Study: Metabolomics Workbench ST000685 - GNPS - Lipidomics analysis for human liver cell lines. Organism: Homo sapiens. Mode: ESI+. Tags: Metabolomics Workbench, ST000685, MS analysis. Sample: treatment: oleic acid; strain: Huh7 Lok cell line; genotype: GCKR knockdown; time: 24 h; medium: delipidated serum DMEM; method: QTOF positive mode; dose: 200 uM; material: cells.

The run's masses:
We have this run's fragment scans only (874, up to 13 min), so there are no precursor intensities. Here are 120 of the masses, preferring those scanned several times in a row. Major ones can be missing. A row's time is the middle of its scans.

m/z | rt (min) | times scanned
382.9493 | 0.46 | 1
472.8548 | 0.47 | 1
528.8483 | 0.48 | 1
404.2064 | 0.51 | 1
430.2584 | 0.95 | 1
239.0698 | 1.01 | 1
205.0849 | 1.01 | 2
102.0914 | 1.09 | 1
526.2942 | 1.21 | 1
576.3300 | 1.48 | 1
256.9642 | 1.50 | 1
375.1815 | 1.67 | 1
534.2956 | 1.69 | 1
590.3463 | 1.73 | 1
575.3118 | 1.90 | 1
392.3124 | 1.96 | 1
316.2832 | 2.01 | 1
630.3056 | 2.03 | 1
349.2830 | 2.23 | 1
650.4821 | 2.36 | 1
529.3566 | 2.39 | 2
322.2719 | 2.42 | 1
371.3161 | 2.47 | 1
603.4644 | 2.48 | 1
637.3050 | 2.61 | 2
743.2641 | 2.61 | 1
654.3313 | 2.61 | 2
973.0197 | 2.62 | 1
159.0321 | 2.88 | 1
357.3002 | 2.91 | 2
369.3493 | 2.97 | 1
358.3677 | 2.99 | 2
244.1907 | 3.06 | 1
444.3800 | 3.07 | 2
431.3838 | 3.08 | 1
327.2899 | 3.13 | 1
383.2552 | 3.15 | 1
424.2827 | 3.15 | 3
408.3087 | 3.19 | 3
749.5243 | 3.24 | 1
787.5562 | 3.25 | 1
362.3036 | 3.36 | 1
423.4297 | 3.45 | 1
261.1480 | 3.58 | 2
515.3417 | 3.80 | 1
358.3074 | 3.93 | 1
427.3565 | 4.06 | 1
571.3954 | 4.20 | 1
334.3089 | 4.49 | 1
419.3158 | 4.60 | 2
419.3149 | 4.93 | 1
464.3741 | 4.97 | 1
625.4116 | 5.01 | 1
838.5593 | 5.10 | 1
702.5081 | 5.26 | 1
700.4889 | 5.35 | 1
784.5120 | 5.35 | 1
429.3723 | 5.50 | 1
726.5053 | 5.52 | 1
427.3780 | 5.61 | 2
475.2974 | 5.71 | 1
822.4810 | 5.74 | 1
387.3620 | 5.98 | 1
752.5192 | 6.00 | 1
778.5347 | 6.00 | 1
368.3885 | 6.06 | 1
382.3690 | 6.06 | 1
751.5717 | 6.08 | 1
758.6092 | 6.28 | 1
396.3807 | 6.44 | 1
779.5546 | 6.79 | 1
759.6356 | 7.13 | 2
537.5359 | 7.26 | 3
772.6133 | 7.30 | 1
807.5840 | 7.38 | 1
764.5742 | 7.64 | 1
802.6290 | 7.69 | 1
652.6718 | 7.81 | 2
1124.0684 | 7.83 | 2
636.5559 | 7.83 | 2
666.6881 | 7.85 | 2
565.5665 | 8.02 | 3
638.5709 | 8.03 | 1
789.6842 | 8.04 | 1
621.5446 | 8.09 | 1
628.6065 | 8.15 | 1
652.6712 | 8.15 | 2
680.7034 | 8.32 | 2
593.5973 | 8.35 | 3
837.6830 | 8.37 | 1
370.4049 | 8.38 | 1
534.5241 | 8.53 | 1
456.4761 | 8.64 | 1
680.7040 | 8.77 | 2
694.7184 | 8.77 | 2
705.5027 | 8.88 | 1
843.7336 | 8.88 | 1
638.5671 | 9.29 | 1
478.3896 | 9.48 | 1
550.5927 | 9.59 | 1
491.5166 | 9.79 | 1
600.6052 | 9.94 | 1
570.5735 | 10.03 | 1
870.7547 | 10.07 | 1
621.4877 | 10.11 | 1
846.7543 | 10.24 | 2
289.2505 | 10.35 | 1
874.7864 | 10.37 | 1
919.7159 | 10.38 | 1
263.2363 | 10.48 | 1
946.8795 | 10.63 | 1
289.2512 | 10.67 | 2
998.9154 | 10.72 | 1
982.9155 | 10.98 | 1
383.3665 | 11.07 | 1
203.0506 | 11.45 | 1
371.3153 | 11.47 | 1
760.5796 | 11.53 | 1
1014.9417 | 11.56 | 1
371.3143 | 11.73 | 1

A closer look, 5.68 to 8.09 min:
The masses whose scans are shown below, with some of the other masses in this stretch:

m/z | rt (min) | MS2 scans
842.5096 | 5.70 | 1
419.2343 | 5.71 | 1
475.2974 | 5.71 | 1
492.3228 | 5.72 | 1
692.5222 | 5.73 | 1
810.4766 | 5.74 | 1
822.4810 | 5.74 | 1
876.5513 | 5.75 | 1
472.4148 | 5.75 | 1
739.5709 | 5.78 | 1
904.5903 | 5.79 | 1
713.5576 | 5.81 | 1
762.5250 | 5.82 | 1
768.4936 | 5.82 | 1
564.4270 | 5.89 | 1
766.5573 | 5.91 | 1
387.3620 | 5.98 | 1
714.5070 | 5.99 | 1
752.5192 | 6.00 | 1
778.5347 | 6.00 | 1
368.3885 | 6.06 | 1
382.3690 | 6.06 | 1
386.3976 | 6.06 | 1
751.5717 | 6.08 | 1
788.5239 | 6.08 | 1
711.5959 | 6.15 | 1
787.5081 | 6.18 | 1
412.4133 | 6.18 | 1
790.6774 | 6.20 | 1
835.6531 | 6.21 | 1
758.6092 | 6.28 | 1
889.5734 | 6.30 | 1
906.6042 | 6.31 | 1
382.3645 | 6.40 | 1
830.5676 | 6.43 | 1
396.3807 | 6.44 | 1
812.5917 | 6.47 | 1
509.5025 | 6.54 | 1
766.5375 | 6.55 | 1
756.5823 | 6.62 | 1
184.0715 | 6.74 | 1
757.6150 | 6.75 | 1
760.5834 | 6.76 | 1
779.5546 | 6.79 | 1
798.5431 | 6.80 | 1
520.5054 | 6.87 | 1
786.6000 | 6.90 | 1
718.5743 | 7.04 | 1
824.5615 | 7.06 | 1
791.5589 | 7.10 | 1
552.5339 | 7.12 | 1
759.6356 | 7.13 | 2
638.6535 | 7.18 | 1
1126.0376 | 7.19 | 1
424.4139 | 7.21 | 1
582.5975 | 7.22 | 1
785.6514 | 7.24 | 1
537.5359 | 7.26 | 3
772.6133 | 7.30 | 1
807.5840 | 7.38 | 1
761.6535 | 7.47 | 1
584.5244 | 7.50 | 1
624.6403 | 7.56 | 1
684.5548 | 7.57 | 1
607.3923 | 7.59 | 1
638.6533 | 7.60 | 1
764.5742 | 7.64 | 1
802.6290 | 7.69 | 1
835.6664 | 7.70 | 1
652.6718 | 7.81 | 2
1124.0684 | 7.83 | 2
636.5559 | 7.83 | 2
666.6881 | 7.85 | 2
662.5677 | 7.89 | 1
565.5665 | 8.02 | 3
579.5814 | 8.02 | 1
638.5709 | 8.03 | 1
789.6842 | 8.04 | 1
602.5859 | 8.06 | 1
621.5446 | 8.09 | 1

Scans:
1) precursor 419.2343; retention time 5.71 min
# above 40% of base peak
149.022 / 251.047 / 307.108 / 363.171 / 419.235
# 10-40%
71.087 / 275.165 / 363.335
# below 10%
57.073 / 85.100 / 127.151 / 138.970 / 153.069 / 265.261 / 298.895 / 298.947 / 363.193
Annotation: The ion is C24H36O4P+. Estimated probability 0.99. Likely class: Organic phosphoric acids and derivatives. May be an in-source fragment.
Fragment ions:
  153.069 C12H9+
  251.047 C12H12O4P+
  307.108 C16H20O4P+
  363.171 C20H28O4P+ (loss of C4H8)
  419.235 precursor

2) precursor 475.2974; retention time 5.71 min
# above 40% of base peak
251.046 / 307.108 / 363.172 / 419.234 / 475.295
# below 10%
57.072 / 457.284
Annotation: C28H44O4P+; most likely C28H43O4P as [M+H]+. No structure assigned. Estimated probability 0.99. Likely class: Organic phosphoric acids and derivatives.
Fragment ions:
  251.046 C12H12O4P+
  307.108 C16H20O4P+
  363.172 C20H28O4P+
  419.234 C24H36O4P+ (loss of C4H8)
  475.295 precursor
Chance of each structure for C28H43O4P [M+H]+:
  bis(2,4-ditert-butylphenyl) hydrogen phosphate, CC(C)(C)c1ccc(OP(=O)(O)Oc2ccc(C(C)(C)C)cc2C(C)(C)C)c(C(C)(C)C)c1 (36%)
  other (64%)

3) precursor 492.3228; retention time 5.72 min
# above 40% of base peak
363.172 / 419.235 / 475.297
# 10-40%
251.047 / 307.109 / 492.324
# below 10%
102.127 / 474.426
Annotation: Comes out with scan 2, and the two masses fit one molecule, C28H43O4P, as [M+H]+ there and [M+NH4]+ here. So this ion is probably C28H47NO4P+.
Fragment ions:
  251.047 C12H12O4P+
  307.109 C16H20O4P+
  363.172 C20H28O4P+
  419.235 C24H36O4P+ (loss of C4H11N)
  475.297 C28H44O4P+ (loss of NH3)
  492.324 precursor
Chance of each structure for C28H43O4P [M+NH4]+:
  bis(2,4-ditert-butylphenyl) hydrogen phosphate, CC(C)(C)c1ccc(OP(=O)(O)Oc2ccc(C(C)(C)C)cc2C(C)(C)C)c(C(C)(C)C)c1 (43%)
  other (57%)

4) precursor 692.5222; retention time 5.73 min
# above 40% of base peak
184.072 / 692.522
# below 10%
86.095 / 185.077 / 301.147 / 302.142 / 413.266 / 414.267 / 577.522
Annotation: Lipid: PC 29:0 (C37H74NO8P, [M+H]+). Sum composition; the individual chains are not resolved.
Fragment ions:
  184.072 C5H15NO4P+
  413.266 C19H42O7P+
  692.522 precursor

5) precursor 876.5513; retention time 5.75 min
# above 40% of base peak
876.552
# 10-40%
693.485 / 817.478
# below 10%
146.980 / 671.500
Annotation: C50H80NNaO8P+; most likely C50H80NO8P as [M+Na]+. No structure assigned. Estimated probability 0.91. Likely class: Glycerophospholipids.
Fragment ions:
  817.478 C47H71NaO8P+ (loss of C3H9N)
  876.552 precursor

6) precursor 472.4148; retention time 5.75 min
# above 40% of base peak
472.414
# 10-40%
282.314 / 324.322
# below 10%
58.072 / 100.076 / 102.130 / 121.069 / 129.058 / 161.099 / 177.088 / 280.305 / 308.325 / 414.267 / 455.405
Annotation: Best ion formula, uncertain: C31H54NO2+. Another ion of the same compound would help confirm this.

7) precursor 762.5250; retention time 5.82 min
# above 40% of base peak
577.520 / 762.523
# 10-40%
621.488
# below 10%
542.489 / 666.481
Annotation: Level 3: PS 34:1 | C40H76NO10P | [M+H]+.
Fragment ions:
  577.520 C37H69O4+
  762.523 precursor

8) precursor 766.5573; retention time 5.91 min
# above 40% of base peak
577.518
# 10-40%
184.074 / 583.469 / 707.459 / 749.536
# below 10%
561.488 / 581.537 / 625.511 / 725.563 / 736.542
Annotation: Fragments are those of a phosphatidylglycerol (or its isomer BMP). Mass fits PG 34:1, C40H77O10P, as [M+NH4]+.
Fragment ions:
  577.518 C37H69O4+
  625.511 C34H74O7P+
  749.536 C40H78O10P+ (loss of NH3)

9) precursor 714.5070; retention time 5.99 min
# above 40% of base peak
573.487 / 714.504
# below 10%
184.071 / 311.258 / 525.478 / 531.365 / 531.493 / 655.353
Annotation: Best ion formula, uncertain: C39H73NO8P+. Estimated probability 0.80.
Fragment ions:
  573.487 C37H65O4+
  714.504 precursor

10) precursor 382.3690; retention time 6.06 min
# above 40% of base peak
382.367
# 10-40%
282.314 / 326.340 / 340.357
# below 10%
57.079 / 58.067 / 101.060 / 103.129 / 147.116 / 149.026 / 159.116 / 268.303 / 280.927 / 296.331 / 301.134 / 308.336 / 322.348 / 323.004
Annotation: The ion is C24H48NO2+. Estimated probability 1.00.
Fragment ions:
  101.060 C5H9O2+
  147.116 C11H15+
  282.314 C19H40N+
  296.331 C20H42N+ (loss of C4H6O2)
  322.348 C22H44N+ (loss of C2H4O2)
  326.340 C21H44NO+ (loss of C3H4O)
  340.357 C22H46NO+ (loss of C2H2O)
  382.367 precursor

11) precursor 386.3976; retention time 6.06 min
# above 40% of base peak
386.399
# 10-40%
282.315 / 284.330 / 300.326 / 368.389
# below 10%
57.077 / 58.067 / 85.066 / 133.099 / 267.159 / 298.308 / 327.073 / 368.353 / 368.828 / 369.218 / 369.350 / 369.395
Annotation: The ion is C24H52NO2+. Estimated probability 0.99.
Fragment ions:
  282.315 C19H40N+
  284.330 C19H42N+
  300.326 C19H42NO+ (loss of C5H10O)
  368.389 C24H50NO+ (loss of H2O)
  386.399 precursor

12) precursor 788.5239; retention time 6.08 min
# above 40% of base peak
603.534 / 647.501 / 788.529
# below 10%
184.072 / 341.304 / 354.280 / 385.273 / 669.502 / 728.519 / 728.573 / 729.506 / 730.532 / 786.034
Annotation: Precursor ion composition C45H75NO8P+; no structure assigned.
Fragment ions:
  184.072 C5H15NO4P+
  603.534 C39H71O4+
  647.501 C43H67O4+
  788.529 precursor

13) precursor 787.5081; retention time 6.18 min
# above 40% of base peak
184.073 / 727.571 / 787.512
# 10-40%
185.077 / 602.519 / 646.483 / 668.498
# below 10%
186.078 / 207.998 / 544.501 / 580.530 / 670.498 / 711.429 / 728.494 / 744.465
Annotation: Best ion formula, uncertain: C43H74NNaO8P+. The selected precursor is its M+1 isotope peak. Estimated probability 0.63.

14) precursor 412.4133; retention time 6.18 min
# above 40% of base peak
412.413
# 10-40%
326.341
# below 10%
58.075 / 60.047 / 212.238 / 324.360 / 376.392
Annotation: Best ion formula, uncertain: C26H54NO2+. Estimated probability 0.71.
Fragment ions:
  212.238 C14H30N+
  324.360 C22H46N+ (loss of C4H8O2)
  326.341 C21H44NO+ (loss of C5H10O)
  376.392 C26H50N+ (loss of 2 H2O)
  412.413 precursor

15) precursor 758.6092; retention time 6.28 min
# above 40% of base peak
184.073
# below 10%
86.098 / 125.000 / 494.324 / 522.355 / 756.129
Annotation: The ion is best explained as C43H85NO7P+.
Fragment ions:
  125.000 C2H6O4P+
  184.073 C5H15NO4P+

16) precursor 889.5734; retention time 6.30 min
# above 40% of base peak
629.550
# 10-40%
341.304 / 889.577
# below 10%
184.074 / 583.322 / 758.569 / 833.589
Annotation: C47H86O13P+; most likely C47H85O13P as [M+H]+. No structure assigned. Estimated probability 0.93. Likely class: Glycerophospholipids.
Fragment ions:
  341.304 C21H41O3+
  629.550 C41H73O4+
  889.577 precursor

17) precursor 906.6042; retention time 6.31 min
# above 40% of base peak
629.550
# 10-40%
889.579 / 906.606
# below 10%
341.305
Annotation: Comes out with scan 16, and together they fit one molecule, C47H85O13P, as [M+H]+ there and [M+NH4]+ here. Tentatively the lipid PI 38:3 (C47H85O13P, [M+NH4]+). Estimated probability 0.50.
Fragment ions:
  341.305 C21H41O3+
  629.550 C41H73O4+
  889.579 C47H86O13P+ (loss of NH3)
  906.606 precursor

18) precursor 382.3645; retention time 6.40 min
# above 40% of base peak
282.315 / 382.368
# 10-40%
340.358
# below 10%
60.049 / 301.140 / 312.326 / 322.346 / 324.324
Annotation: C24H48NO2+; most likely C24H47NO2 as [M+H]+. No structure assigned. Estimated probability 0.74.
Fragment ions:
  282.315 C19H40N+
  312.326 C20H42NO+ (loss of C4H6O)
  322.346 C22H44N+ (loss of C2H4O2)
  340.358 C22H46NO+ (loss of C2H2O)
  382.368 precursor

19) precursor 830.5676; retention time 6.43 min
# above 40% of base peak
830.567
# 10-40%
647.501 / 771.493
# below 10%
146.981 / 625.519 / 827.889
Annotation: C46H82NNaO8P+; most likely C46H82NO8P as [M+Na]+. No structure assigned. Estimated probability 0.74. Likely class: Glycerophospholipids.
Fragment ions:
  146.981 C2H5NaO4P+
  771.493 C43H73NaO8P+ (loss of C3H9N)
  830.567 precursor

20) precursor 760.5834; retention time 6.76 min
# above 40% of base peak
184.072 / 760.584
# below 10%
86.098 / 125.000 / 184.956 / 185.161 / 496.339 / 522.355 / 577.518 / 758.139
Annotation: [M+H]+ of PC 34:1, C42H82NO8P (rule-based lipid annotation).
Fragment ions:
  125.000 C2H6O4P+
  184.072 C5H15NO4P+
  760.584 precursor

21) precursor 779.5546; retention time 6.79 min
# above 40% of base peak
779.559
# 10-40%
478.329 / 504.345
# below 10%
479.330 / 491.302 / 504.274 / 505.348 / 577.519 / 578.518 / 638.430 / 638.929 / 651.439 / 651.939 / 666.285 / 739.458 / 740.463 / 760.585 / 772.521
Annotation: Best ion formula, uncertain: C40H80N2O10P+. Another ion of the same compound would help confirm this. Estimated probability 0.61.
Fragment ions:
  478.329 C24H49NO6P+
  504.345 C26H51NO6P+
  651.439 C37H64O7P+
  779.559 precursor

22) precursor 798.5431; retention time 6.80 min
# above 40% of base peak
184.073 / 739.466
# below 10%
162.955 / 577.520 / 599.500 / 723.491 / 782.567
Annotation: Elutes with scan 20, and the two masses fit one molecule, C42H82NO8P, as [M+H]+ there and [M+K]+ here. Probably PC 34:1, C42H82NO8P, as [M+K]+. Estimated probability 0.73.
Fragment ions:
  162.955 C2H5KO4P+
  599.500 C39H67O4+
  739.466 C39H73KO8P+ (loss of C3H9N)

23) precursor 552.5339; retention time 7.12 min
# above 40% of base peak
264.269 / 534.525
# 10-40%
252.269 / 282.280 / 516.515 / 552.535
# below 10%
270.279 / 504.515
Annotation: Fragments are those of a ceramide. Mass fits Cer 18:1;O2/17:0, C35H69NO3, as [M+H]+.
Fragment ions:
  252.269 C17H34N+
  264.269 C18H34N+
  282.280 C18H36NO+
  504.515 C34H66NO+ (loss of CH4O2)
  516.515 C35H66NO+ (loss of 2 H2O)
  534.525 C35H68NO2+ (loss of H2O)
  552.535 precursor

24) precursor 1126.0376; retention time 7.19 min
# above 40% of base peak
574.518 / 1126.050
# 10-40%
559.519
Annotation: Elutes with scan 23, and together they fit one molecule, C35H69NO3, as [M+H]+ there and [2M+Na]+ here. The ion is then C70H138N2NaO6+.

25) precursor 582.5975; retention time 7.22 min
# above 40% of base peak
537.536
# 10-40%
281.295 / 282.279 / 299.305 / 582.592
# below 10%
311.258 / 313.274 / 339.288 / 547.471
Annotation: Likely N-[2-(hexadecanoylamino)ethyl]octadecanamide, CCCCCCCCCCCCCCCCCC(=O)NCCNC(=O)CCCCCCCCCCCCCCC or a close isomer (C36H72N2O2, [M+NH4]+). Estimated probability 0.72.
Fragment ions:
  281.295 C18H37N2+
  282.279 C18H36NO+
  299.305 C18H39N2O+
  537.536 C34H69N2O2+ (loss of C2H7N)
  582.592 precursor

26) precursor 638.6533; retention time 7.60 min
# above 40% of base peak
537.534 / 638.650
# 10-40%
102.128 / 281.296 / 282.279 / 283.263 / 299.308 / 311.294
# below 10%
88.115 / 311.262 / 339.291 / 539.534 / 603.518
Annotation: Fragments with one fitting formula: 102.128 C6H16N+. Tentative formulas, best first: C40H84N3O2+ 0.12.

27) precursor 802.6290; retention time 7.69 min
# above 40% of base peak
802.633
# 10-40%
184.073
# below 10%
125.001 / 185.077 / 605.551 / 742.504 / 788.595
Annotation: Lipid: PC 37:1 (C45H88NO8P, [M+H]+).
Fragment ions:
  184.073 C5H15NO4P+
  802.633 precursor

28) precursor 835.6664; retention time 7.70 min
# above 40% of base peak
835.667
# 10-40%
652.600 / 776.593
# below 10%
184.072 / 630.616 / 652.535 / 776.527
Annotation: Lipid SM 42:2;O2 (C47H93N2O6P, [M+Na]+); chains and positions are not fixed. Estimated probability 0.95.
Fragment ions:
  776.593 C44H84NNaO6P+ (loss of C3H9N)
  835.667 precursor

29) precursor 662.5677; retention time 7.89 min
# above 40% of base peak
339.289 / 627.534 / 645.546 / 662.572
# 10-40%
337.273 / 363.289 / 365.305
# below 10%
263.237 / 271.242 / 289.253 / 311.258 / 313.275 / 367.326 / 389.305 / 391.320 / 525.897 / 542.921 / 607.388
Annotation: C41H76NO5+; most likely C41H72O5 as [M+NH4]+. No structure assigned. Estimated probability 0.97. Likely class: Glycerolipids.
Fragment ions:
  289.253 C20H33O+
  311.258 C19H35O3+
  337.273 C21H37O3+
  339.289 C21H39O3+
  363.289 C23H39O3+
  365.305 C23H41O3+
  391.320 C25H43O3+
  627.534 C41H71O4+ (loss of H2O + NH3)
  645.546 C41H73O5+ (loss of NH3)
  662.572 precursor

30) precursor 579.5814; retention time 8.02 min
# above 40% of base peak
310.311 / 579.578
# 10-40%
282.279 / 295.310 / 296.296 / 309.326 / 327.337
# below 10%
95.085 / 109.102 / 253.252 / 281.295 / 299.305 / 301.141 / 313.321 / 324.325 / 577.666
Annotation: Likely N-[2-(heptadecanoylamino)ethyl]octadecanamide, CCCCCCCCCCCCCCCCCC(=O)NCCNC(=O)CCCCCCCCCCCCCCCC or a close isomer (C37H74N2O2, [M+H]+). Estimated probability 0.73. Likely class: Fatty Acyls.
Fragment ions:
  95.085 C7H11+
  253.252 C17H33O+
  281.295 C18H37N2+
  282.279 C18H36NO+
  295.310 C19H39N2+
  296.296 C19H38NO+
  299.305 C18H39N2O+
  309.326 C20H41N2+
  310.311 C20H40NO+
  313.321 C19H41N2O+
  324.325 C21H42NO+
  327.337 C20H43N2O+
  579.578 precursor

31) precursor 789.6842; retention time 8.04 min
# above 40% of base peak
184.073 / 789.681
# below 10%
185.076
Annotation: Lipid SM 40:0;O2 (C45H93N2O6P, [M+H]+); chains and positions are not fixed. Estimated probability 1.00.
Fragment ions:
  184.073 C5H15NO4P+
  789.681 precursor

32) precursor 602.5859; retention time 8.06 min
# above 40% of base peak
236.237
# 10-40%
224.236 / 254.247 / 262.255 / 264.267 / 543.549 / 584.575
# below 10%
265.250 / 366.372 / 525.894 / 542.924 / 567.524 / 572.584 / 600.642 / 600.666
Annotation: The ion is C40H76NO2+. Estimated probability 0.99. Likely class: Sphingolipids.
Fragment ions:
  224.236 C15H30N+
  236.237 C16H30N+
  254.247 C16H32NO+
  264.267 C18H34N+
  366.372 C24H48NO+
  543.549 C38H71O+ (loss of C2H5NO)
  584.575 C40H74NO+ (loss of H2O)

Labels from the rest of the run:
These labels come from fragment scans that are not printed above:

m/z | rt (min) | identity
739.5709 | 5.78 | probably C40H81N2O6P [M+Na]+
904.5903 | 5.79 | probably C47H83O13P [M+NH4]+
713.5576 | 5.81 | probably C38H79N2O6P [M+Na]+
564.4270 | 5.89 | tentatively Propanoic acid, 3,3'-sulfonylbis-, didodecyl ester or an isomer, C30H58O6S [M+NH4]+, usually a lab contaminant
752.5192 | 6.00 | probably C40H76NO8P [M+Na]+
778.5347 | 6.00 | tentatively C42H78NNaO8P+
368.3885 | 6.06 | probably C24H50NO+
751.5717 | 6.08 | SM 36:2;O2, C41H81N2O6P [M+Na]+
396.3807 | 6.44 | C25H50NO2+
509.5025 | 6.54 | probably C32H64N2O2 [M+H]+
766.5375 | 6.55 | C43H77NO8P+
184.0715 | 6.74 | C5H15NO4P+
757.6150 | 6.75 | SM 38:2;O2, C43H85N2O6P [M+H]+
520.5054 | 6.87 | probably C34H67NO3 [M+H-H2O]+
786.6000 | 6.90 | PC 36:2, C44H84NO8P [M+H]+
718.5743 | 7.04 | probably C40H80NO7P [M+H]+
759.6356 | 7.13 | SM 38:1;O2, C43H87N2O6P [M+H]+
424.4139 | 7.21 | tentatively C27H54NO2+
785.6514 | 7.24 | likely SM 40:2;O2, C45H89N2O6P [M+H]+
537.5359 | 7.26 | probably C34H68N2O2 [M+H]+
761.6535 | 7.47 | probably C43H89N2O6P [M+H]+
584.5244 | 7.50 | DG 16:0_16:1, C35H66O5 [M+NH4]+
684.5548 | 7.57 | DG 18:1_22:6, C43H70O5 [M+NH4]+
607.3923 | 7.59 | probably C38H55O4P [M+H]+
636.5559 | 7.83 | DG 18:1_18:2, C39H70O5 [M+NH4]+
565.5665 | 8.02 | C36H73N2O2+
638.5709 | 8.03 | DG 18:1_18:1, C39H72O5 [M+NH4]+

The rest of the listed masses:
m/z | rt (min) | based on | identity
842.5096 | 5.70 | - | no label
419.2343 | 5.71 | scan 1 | C24H36O4P+
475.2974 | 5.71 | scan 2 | probably C28H43O4P [M+H]+
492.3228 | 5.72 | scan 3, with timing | probably [M+NH4]+ of the molecule that gives 475.2974 (C28H43O4P)
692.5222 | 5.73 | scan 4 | PC 29:0, C37H74NO8P [M+H]+
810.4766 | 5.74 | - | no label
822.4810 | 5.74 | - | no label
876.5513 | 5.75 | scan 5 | probably C50H80NO8P [M+Na]+
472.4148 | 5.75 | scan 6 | tentatively C31H54NO2+
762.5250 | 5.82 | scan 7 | PS 34:1, C40H76NO10P [M+H]+
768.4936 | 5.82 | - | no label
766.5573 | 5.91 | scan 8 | PG 34:1 or its isomer BMP, C40H77O10P [M+NH4]+
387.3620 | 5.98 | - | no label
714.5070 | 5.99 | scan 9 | tentatively C39H73NO8P+
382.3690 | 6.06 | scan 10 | C24H48NO2+
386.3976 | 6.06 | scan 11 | C24H52NO2+
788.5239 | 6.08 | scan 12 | C45H75NO8P+
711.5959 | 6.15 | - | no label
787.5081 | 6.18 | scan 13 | perhaps an isotope peak of C43H74NNaO8P+
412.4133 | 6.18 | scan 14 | tentatively C26H54NO2+
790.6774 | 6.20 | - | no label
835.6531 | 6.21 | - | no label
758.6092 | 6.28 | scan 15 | C43H85NO7P+
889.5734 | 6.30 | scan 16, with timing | probably [M+H]+ of the molecule that gives 906.6042 (tentatively PI 38:3)
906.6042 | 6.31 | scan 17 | tentatively PI 38:3, C47H85O13P [M+NH4]+
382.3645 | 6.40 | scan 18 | probably C24H47NO2 [M+H]+
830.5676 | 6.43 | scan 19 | probably C46H82NO8P [M+Na]+
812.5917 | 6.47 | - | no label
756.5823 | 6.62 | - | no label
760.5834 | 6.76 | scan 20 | PC 34:1, C42H82NO8P [M+H]+
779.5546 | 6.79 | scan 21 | tentatively C40H80N2O10P+
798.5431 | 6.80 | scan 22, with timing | probably [M+K]+ of the molecule that gives 760.5834 (PC 34:1)
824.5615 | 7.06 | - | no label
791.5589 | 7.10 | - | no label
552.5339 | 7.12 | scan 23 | Cer 18:1;O2/17:0, C35H69NO3 [M+H]+
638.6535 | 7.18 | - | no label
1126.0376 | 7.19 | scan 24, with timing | probably [2M+Na]+ of the molecule that gives 552.5339 (Cer 18:1;O2/17:0)
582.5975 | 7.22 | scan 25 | likely N-[2-(hexadecanoylamino)ethyl]octadecanamide or an isomer, C36H72N2O2 [M+NH4]+, usually a lab contaminant
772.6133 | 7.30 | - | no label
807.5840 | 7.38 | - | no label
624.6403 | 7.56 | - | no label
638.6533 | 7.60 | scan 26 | no label
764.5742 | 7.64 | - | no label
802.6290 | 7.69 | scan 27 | PC 37:1, C45H88NO8P [M+H]+
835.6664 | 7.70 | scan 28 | SM 42:2;O2, C47H93N2O6P [M+Na]+
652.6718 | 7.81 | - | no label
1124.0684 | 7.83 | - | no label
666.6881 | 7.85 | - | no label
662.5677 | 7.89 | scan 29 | probably C41H72O5 [M+NH4]+
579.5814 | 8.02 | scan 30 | likely N-[2-(heptadecanoylamino)ethyl]octadecanamide or an isomer, C37H74N2O2 [M+H]+, usually a lab contaminant
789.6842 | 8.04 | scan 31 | SM 40:0;O2, C45H93N2O6P [M+H]+
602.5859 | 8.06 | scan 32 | C40H76NO2+
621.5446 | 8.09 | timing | probably [M+H]+ of the molecule that gives 638.5709 (DG 18:1_18:1)

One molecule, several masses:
- At 5.71 min, 2 masses probably come from one molecule, C28H43O4P: 475.2974 [M+H]+ and 492.3228 [M+NH4]+.
- At 6.31 min, 2 masses probably come from one molecule, tentatively PI 38:3 (C47H85O13P): 906.6042 [M+NH4]+ and 889.5734 [M+H]+.
- At 6.76 min, 2 masses probably come from one molecule, PC 34:1 (C42H82NO8P): 760.5834 [M+H]+ and 798.5431 [M+K]+.
- At 7.12 min, 2 masses probably come from one molecule, Cer 18:1;O2/17:0 (C35H69NO3): 552.5339 [M+H]+ and 1126.0376 [2M+Na]+.
- At 8.03 min, 2 masses probably come from one molecule, DG 18:1_18:1 (C39H72O5): 638.5709 [M+NH4]+ and 621.5446 [M+H]+.